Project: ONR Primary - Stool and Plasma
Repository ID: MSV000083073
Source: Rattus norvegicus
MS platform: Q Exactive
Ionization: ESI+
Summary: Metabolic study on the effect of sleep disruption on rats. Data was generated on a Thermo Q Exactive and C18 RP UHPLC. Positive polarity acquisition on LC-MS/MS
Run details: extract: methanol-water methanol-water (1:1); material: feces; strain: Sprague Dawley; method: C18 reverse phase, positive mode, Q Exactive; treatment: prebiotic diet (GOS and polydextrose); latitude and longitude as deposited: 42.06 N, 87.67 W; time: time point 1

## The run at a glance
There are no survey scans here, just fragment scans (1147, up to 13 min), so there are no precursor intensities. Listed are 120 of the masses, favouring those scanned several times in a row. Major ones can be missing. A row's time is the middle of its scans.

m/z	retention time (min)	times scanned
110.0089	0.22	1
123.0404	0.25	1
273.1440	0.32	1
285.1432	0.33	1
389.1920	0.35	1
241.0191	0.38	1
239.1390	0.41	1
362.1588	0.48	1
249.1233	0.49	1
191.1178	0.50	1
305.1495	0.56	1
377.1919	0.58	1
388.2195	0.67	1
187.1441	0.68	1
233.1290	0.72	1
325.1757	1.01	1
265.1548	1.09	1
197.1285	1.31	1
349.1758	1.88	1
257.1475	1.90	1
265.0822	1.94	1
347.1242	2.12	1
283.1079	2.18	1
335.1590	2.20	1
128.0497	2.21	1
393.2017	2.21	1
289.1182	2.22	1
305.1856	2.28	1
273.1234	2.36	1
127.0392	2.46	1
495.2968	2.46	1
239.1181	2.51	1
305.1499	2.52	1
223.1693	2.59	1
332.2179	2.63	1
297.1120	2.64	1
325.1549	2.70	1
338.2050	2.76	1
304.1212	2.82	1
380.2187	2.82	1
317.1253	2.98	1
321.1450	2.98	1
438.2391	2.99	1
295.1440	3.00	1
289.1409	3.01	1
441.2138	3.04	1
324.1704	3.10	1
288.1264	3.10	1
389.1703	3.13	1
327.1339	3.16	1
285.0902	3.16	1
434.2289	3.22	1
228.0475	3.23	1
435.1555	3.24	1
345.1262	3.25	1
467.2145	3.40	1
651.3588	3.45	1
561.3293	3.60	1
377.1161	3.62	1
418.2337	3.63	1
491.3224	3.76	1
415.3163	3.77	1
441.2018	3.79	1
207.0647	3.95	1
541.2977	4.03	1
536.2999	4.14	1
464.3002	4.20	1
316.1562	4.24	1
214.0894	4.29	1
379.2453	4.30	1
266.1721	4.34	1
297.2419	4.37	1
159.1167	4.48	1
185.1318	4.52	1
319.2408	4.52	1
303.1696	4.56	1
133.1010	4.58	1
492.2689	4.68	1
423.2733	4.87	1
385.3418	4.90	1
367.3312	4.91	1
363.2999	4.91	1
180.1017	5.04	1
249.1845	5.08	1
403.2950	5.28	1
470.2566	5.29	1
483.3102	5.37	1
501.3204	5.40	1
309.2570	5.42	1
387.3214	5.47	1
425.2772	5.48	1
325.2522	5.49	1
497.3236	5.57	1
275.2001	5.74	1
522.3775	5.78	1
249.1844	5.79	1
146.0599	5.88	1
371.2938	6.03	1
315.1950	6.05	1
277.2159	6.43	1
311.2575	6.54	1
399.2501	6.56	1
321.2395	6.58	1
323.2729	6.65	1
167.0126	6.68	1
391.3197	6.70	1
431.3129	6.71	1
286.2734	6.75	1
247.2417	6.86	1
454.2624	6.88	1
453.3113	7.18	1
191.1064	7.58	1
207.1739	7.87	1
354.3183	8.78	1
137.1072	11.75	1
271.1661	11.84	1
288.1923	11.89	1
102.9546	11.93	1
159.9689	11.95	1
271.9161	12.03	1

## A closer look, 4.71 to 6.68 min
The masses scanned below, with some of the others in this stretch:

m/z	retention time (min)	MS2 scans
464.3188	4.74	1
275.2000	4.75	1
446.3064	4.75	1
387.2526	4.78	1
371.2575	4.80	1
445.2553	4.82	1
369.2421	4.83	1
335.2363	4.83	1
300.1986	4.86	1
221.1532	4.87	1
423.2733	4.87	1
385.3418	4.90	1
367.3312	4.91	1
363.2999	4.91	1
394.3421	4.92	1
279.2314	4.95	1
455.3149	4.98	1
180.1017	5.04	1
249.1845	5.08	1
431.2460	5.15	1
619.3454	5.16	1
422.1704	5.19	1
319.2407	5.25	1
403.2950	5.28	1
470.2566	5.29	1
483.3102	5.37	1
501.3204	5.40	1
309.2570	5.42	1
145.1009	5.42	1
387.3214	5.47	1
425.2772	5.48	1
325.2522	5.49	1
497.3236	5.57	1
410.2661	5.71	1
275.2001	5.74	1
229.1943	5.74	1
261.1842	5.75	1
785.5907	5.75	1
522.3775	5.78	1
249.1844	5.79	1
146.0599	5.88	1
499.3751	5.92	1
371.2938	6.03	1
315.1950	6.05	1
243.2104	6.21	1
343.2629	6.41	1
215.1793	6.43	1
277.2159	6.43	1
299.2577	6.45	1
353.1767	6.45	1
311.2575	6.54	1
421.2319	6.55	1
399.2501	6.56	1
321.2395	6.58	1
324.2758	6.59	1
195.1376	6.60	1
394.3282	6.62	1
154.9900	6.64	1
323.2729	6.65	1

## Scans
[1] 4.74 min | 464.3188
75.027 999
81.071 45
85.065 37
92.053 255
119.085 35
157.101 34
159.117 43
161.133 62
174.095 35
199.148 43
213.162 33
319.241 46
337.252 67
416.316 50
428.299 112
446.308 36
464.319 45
Ion formula C27H46NO3S+; adduct and structure open. Likely class: Steroids and steroid derivatives.
Peak assignments: 75.027 C3H7S+; 81.071 C6H9+; 92.053 C3H10NS+; 159.117 C12H15+; 161.133 C12H17+; 199.148 C15H19+; 337.252 C24H33O+; 416.316 C26H42NO3+ loss of CH4S; 428.299 C27H42NOS+ loss of 2 H2O; 464.319 C27H46NO3S+ precursor

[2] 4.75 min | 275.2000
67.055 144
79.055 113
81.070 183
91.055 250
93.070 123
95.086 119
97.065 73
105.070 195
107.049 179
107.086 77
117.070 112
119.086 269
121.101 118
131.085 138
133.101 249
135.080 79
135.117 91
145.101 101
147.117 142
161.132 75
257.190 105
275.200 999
Ion formula C18H27O2+; adduct and structure open. Likely class: Fatty Acyls.
Peak assignments: 67.055 C5H7+; 79.055 C6H7+; 81.070 C6H9+; 91.055 C7H7+; 93.070 C7H9+; 95.086 C7H11+; 97.065 C6H9O+; 105.070 C8H9+; 107.049 C7H7O+; 107.086 C8H11+; 117.070 C9H9+; 119.086 C9H11+; 121.101 C9H13+; 131.085 C10H11+; 133.101 C10H13+; 135.080 C9H11O+; 135.117 C10H15+; 145.101 C11H13+; 147.117 C11H15+; 161.132 C12H17+; 257.190 C18H25O+ loss of H2O; 275.200 C18H27O2+ precursor

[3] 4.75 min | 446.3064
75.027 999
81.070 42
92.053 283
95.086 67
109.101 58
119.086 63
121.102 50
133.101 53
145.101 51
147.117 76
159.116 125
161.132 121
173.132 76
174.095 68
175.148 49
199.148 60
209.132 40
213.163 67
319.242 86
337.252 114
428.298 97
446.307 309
Ion formula probably C27H44NO2S+.
Peak assignments: 75.027 C3H7S+; 81.070 C6H9+; 92.053 C3H10NS+; 95.086 C7H11+; 109.101 C8H13+; 119.086 C9H11+; 121.102 C9H13+; 133.101 C10H13+; 145.101 C11H13+; 147.117 C11H15+; 159.116 C12H15+; 161.132 C12H17+; 173.132 C13H17+; 174.095 C8H16NOS+; 175.148 C13H19+; 199.148 C15H19+; 213.163 C16H21+; 319.242 C24H31+; 428.298 C27H42NOS+ loss of H2O; 446.307 C27H44NO2S+ precursor
Possible structures (probability): 0.17 CSCCNC(=O)CCC(C)C1CCC2C3C(O)C(O)C4CC(O)CCC4(C)C3CCC12C as [M+H-2H2O]+; 0.06 CSCCNC(=O)CCC(C)C1CCC2C3C(O)CC4CC(=O)CCC4(C)C3CCC12C as [M+H-H2O]+ (in silico); 0.77 something else

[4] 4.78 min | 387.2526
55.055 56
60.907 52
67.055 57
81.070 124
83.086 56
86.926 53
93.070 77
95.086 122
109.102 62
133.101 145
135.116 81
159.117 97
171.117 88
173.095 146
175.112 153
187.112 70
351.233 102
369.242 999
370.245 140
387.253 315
Ion formula C24H35O4+; adduct and structure open. Likely class: Steroids and steroid derivatives.
Peak assignments: 55.055 C4H7+; 67.055 C5H7+; 81.070 C6H9+; 83.086 C6H11+; 93.070 C7H9+; 95.086 C7H11+; 109.102 C8H13+; 133.101 C10H13+; 135.116 C10H15+; 159.117 C12H15+; 171.117 C13H15+; 175.112 C12H15O+; 187.112 C13H15O+; 351.233 C24H31O2+ loss of 2 H2O; 369.242 C24H33O3+ loss of H2O; 387.253 C24H35O4+ precursor

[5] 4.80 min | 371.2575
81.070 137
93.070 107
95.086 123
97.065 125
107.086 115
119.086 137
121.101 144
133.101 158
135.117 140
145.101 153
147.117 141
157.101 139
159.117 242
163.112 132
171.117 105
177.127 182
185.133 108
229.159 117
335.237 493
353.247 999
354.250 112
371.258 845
Ion formula C24H35O3+; adduct and structure open. Likely class: Steroids and steroid derivatives.
Peak assignments: 81.070 C6H9+; 93.070 C7H9+; 95.086 C7H11+; 97.065 C6H9O+; 107.086 C8H11+; 119.086 C9H11+; 121.101 C9H13+; 133.101 C10H13+; 135.117 C10H15+; 145.101 C11H13+; 147.117 C11H15+; 157.101 C12H13+; 159.117 C12H15+; 163.112 C11H15O+; 171.117 C13H15+; 177.127 C12H17O+; 185.133 C14H17+; 229.159 C16H21O+; 335.237 C24H31O+ loss of 2 H2O; 353.247 C24H33O2+ loss of H2O; 371.258 C24H35O3+ precursor

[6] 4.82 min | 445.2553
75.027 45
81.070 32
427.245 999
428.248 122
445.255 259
C24H38NaO6+; most likely C24H38O6 as [M+Na]+. No structure assigned.
Peak assignments: 427.245 C24H36NaO5+ loss of H2O; 445.255 C24H38NaO6+ precursor

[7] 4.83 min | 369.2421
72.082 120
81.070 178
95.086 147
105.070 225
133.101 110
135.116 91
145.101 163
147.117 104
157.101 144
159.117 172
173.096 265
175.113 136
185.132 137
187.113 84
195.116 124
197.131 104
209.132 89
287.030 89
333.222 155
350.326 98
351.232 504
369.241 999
Ion formula C24H33O3+; adduct and structure open. Likely class: Steroids and steroid derivatives.
Peak assignments: 81.070 C6H9+; 95.086 C7H11+; 105.070 C8H9+; 133.101 C10H13+; 135.116 C10H15+; 145.101 C11H13+; 147.117 C11H15+; 157.101 C12H13+; 159.117 C12H15+; 173.096 C12H13O+; 185.132 C14H17+; 187.113 C13H15O+; 209.132 C16H17+; 333.222 C24H29O+ loss of 2 H2O; 351.232 C24H31O2+ loss of H2O; 369.241 C24H33O3+ precursor

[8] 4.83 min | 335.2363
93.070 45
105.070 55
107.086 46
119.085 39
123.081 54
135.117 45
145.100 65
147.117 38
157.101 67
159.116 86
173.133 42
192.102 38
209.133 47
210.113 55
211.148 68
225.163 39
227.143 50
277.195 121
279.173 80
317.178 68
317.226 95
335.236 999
Ion formula probably C24H31O+. May be an in-source fragment.
Peak assignments: 93.070 C7H9+; 105.070 C8H9+; 107.086 C8H11+; 119.085 C9H11+; 123.081 C8H11O+; 135.117 C10H15+; 145.100 C11H13+; 147.117 C11H15+; 157.101 C12H13+; 159.116 C12H15+; 173.133 C13H17+; 209.133 C16H17+; 211.148 C16H19+; 225.163 C17H21+; 227.143 C16H19O+; 277.195 C21H25+ loss of C3H6O; 317.226 C24H29+ loss of H2O; 335.236 C24H31O+ precursor

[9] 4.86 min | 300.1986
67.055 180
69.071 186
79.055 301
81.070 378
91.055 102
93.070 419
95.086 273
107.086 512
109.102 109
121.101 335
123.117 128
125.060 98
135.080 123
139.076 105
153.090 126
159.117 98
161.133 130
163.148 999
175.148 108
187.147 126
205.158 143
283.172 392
Ion formula C16H30NO2S+; adduct and structure open.
Peak assignments: 67.055 C5H7+; 69.071 C5H9+; 79.055 C6H7+; 81.070 C6H9+; 91.055 C7H7+; 93.070 C7H9+; 95.086 C7H11+; 107.086 C8H11+; 109.102 C8H13+; 121.101 C9H13+; 123.117 C9H15+; 125.060 C7H9O2+; 135.080 C9H11O+; 139.076 C8H11O2+; 153.090 C9H13O2+; 159.117 C12H15+; 161.133 C12H17+; 163.148 C12H19+; 175.148 C13H19+; 205.158 C14H21O+; 283.172 C16H27O2S+ loss of NH3

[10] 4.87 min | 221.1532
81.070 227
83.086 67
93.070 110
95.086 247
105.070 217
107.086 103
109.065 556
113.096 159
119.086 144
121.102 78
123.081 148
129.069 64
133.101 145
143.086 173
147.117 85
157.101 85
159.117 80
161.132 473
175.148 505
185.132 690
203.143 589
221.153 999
Ion formula C14H21O2+; adduct and structure open.
Peak assignments: 81.070 C6H9+; 83.086 C6H11+; 93.070 C7H9+; 95.086 C7H11+; 105.070 C8H9+; 107.086 C8H11+; 109.065 C7H9O+; 113.096 C7H13O+; 119.086 C9H11+; 121.102 C9H13+; 123.081 C8H11O+ loss of C6H10O; 133.101 C10H13+ loss of C4H8O2; 143.086 C11H11+; 147.117 C11H15+ loss of C3H6O2; 157.101 C12H13+; 159.117 C12H15+ loss of C2H6O2; 161.132 C12H17+ loss of C2H4O2; 175.148 C13H19+ loss of CH2O2; 185.132 C14H17+ loss of 2 H2O; 203.143 C14H19O+ loss of H2O; 221.153 C14H21O2+ precursor

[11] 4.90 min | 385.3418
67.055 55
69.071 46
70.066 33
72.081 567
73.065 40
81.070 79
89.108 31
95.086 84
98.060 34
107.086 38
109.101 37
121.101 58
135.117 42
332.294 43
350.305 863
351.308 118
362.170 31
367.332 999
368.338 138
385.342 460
C22H45N2O3+; most likely C22H44N2O3 as [M+H]+. No structure assigned.
Peak assignments: 67.055 C5H7+; 69.071 C5H9+; 72.081 C4H10N+; 73.065 C4H9O+; 81.070 C6H9+; 95.086 C7H11+; 121.101 C9H13+; 135.117 C10H15+; 332.294 C22H38NO+ loss of 2 H2O + NH3; 350.305 C22H40NO2+ loss of H2O + NH3; 367.332 C22H43N2O2+ loss of H2O; 385.342 C22H45N2O3+ precursor

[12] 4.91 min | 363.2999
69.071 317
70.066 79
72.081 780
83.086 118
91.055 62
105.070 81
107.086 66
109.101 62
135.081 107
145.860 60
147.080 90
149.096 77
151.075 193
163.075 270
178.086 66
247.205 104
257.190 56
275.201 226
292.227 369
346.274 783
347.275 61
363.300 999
C22H39N2O2+; most likely C22H38N2O2 as [M+H]+. No structure assigned.
Peak assignments: 69.071 C5H9+; 70.066 C4H8N+; 72.081 C4H10N+; 83.086 C6H11+; 91.055 C7H7+; 105.070 C8H9+; 107.086 C8H11+; 109.101 C8H13+; 135.081 C9H11O+; 147.080 C10H11O+; 149.096 C10H13O+; 151.075 C9H11O2+; 163.075 C10H11O2+; 178.086 C10H12NO2+; 247.205 C17H27O+; 275.201 C18H27O2+ loss of C4H12N2; 292.227 C18H30NO2+ loss of C4H9N; 346.274 C22H36NO2+ loss of NH3; 363.300 C22H39N2O2+ precursor

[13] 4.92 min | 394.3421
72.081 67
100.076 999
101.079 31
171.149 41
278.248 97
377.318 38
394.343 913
C23H44N3O2+; most likely C23H43N3O2 as [M+H]+. No structure assigned.
Peak assignments: 72.081 C4H10N+; 100.076 C5H10NO+; 171.149 C9H19N2O+; 278.248 C18H32NO+; 394.343 C23H44N3O2+ precursor
Possible structures for C23H43N3O2 [M+H]+ (probability): 0.15 CCCCCC=CCC=CCCCC(=O)NCCCCNCCCNC(C)=O (in silico); 0.85 something else

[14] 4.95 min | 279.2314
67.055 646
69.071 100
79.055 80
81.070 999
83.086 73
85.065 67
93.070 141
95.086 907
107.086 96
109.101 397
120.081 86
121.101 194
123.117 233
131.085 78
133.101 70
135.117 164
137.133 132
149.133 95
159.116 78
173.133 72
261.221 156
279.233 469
Ion formula C18H31O2+; adduct and structure open. Likely class: Fatty Acyls.
Peak assignments: 67.055 C5H7+; 69.071 C5H9+; 79.055 C6H7+; 81.070 C6H9+; 83.086 C6H11+; 85.065 C5H9O+; 93.070 C7H9+; 95.086 C7H11+; 107.086 C8H11+; 109.101 C8H13+; 121.101 C9H13+; 123.117 C9H15+; 131.085 C10H11+; 133.101 C10H13+; 135.117 C10H15+; 137.133 C10H17+; 149.133 C11H17+; 261.221 C18H29O+ loss of H2O; 279.233 C18H31O2+ precursor

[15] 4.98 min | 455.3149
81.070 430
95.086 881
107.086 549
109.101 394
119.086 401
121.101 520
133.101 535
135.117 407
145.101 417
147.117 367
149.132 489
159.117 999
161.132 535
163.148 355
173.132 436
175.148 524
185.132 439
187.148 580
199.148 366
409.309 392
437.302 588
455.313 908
Precursor loses CH2O2 to 409.309. Low-mass fragments fit 173.132 C13H17+, 163.148 C12H19+, 161.132 C12H17+, 159.117 C12H15+, 149.132 C11H17+, 147.117 C11H15+, 145.101 C11H13+, 135.117 C10H15+, 133.101 C10H13+, 121.101 C9H13+, 119.086 C9H11+, 109.101 C8H13+, 107.086 C8H11+, 95.086 C7H11+, 81.070 C6H9+. No confident formula. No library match.

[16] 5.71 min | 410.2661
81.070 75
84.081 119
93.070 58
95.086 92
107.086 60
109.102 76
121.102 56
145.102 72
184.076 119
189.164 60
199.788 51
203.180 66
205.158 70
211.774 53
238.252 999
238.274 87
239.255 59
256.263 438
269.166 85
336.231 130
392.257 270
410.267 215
Likely the lipid LPE O-14:1 (C19H40NO6P, [M+H]+).
Peak assignments: 81.070 C6H9+; 84.081 C5H10N+; 93.070 C7H9+; 95.086 C7H11+; 107.086 C8H11+; 109.102 C8H13+; 121.102 C9H13+; 145.102 C11H13+; 189.164 C14H21+; 203.180 C15H23+; 205.158 C14H21O+; 238.252 C16H32N+; 256.263 C16H34NO+; 336.231 C16H35NO4P+ loss of C3H6O2; 392.257 C19H39NO5P+ loss of H2O; 410.267 C19H41NO6P+ precursor

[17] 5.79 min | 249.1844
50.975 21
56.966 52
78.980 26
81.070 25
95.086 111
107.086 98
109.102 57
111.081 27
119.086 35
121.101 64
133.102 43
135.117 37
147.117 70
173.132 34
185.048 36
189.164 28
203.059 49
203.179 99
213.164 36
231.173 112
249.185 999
Ion formula C16H25O2+; adduct and structure open.
Peak assignments: 81.070 C6H9+; 95.086 C7H11+; 107.086 C8H11+; 109.102 C8H13+; 111.081 C7H11O+; 119.086 C9H11+; 121.101 C9H13+; 133.102 C10H13+; 135.117 C10H15+; 147.117 C11H15+; 173.132 C13H17+ loss of C3H8O2; 189.164 C14H21+ loss of C2H4O2; 203.179 C15H23+ loss of CH2O2; 213.164 C16H21+ loss of 2 H2O; 249.185 C16H25O2+ precursor

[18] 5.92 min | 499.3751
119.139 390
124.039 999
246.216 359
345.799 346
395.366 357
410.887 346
Ion formula probably C30H52NaO4+.

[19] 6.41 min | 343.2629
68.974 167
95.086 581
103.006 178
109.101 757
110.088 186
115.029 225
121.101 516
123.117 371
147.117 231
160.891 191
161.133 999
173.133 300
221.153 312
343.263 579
Ion formula probably C23H35O2+.
Peak assignments: 95.086 C7H11+; 109.101 C8H13+; 121.101 C9H13+; 123.117 C9H15+; 147.117 C11H15+; 161.133 C12H17+; 173.133 C13H17+; 221.153 C14H21O2+; 343.263 C23H35O2+ precursor

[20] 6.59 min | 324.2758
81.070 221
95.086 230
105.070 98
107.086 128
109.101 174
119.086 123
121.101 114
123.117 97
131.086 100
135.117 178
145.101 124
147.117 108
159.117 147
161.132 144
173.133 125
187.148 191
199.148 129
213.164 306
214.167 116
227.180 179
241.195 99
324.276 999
Ion formula probably C24H35+. What was isolated is the M+1 isotope of that ion.

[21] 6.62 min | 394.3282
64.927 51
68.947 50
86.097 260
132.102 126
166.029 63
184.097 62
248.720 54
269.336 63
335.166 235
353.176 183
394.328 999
Ion formula probably C22H45NNaO3+. This ion alone may not settle the call.

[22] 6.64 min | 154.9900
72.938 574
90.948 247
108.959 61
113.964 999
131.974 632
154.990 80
Likely inorganic or metal-containing ion.

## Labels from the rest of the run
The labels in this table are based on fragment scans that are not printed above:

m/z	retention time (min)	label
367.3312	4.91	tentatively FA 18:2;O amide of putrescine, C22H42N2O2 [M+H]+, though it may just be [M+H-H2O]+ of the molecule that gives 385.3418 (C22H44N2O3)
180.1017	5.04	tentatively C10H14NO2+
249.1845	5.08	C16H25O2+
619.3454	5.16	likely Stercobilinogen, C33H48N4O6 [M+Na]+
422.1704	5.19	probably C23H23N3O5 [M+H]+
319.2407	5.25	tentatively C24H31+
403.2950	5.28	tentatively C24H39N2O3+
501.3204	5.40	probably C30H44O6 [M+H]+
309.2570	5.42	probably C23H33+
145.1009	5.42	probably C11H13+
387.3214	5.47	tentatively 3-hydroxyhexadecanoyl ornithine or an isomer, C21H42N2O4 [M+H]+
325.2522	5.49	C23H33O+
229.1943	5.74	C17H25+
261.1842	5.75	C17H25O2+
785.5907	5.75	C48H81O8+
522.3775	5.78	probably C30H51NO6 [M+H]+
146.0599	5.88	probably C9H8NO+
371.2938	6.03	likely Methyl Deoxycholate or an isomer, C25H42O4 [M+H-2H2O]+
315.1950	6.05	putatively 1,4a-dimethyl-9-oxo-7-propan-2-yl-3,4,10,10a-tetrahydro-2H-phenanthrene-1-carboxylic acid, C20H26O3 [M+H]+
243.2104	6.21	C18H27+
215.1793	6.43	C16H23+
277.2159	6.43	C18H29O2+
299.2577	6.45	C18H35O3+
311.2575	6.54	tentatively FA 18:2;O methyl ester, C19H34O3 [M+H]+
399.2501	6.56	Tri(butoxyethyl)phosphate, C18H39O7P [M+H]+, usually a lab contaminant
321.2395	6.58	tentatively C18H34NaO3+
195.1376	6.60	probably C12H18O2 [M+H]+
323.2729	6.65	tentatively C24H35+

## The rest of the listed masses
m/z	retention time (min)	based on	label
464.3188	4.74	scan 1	C27H46NO3S+
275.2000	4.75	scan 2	C18H27O2+
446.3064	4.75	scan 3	tentatively C27H44NO2S+
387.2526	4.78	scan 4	C24H35O4+
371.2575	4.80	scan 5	C24H35O3+
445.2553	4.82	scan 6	probably C24H38O6 [M+Na]+
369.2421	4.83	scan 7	C24H33O3+
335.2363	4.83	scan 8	tentatively C24H31O+
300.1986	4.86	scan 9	C16H30NO2S+
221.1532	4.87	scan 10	C14H21O2+
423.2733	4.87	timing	probably [M+H]+ of the molecule that gives 445.2553 (C24H38O6)
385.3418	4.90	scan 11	probably C22H44N2O3 [M+H]+
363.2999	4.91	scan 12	probably C22H38N2O2 [M+H]+
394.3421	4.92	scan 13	probably C23H43N3O2 [M+H]+
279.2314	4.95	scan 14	C18H31O2+
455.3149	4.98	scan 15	unknown
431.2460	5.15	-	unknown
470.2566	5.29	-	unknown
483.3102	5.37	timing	probably [M+H-H2O]+ of the molecule that gives 501.3204 (C30H44O6)
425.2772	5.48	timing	probably [M+K]+ of the molecule that gives 387.3214 (tentatively 3-hydroxyhexadecanoyl ornithine or an isomer)
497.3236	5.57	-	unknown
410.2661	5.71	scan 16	likely LPE O-14:1, C19H40NO6P [M+H]+
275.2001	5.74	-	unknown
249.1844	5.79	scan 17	C16H25O2+
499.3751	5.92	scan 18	tentatively C30H52NaO4+
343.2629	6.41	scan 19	tentatively C23H35O2+
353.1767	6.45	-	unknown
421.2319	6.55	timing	probably [M+Na]+ of the molecule that gives 399.2501 (Tri(butoxyethyl)phosphate), usually a lab contaminant
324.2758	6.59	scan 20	perhaps an isotope peak of C24H35+
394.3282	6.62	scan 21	tentatively C22H45NNaO3+
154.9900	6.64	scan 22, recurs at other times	probably an inorganic or metal-containing ion (perhaps background, or a peak's tail)

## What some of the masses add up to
- At 4.82 min, 2 masses probably come from one molecule, C24H38O6: 445.2553 [M+Na]+ and 423.2733 [M+H]+.
- At 5.40 min, 2 masses probably come from one molecule, C30H44O6: 501.3204 [M+H]+ and 483.3102 [M+H-H2O]+.
- At 5.47 min, 2 masses probably come from one molecule, tentatively 3-hydroxyhexadecanoyl ornithine or an isomer (C21H42N2O4): 387.3214 [M+H]+ and 425.2772 [M+K]+.
- At 6.56 min, 2 masses probably come from one molecule, Tri(butoxyethyl)phosphate (C18H39O7P), usually a lab contaminant: 399.2501 [M+H]+ and 421.2319 [M+Na]+.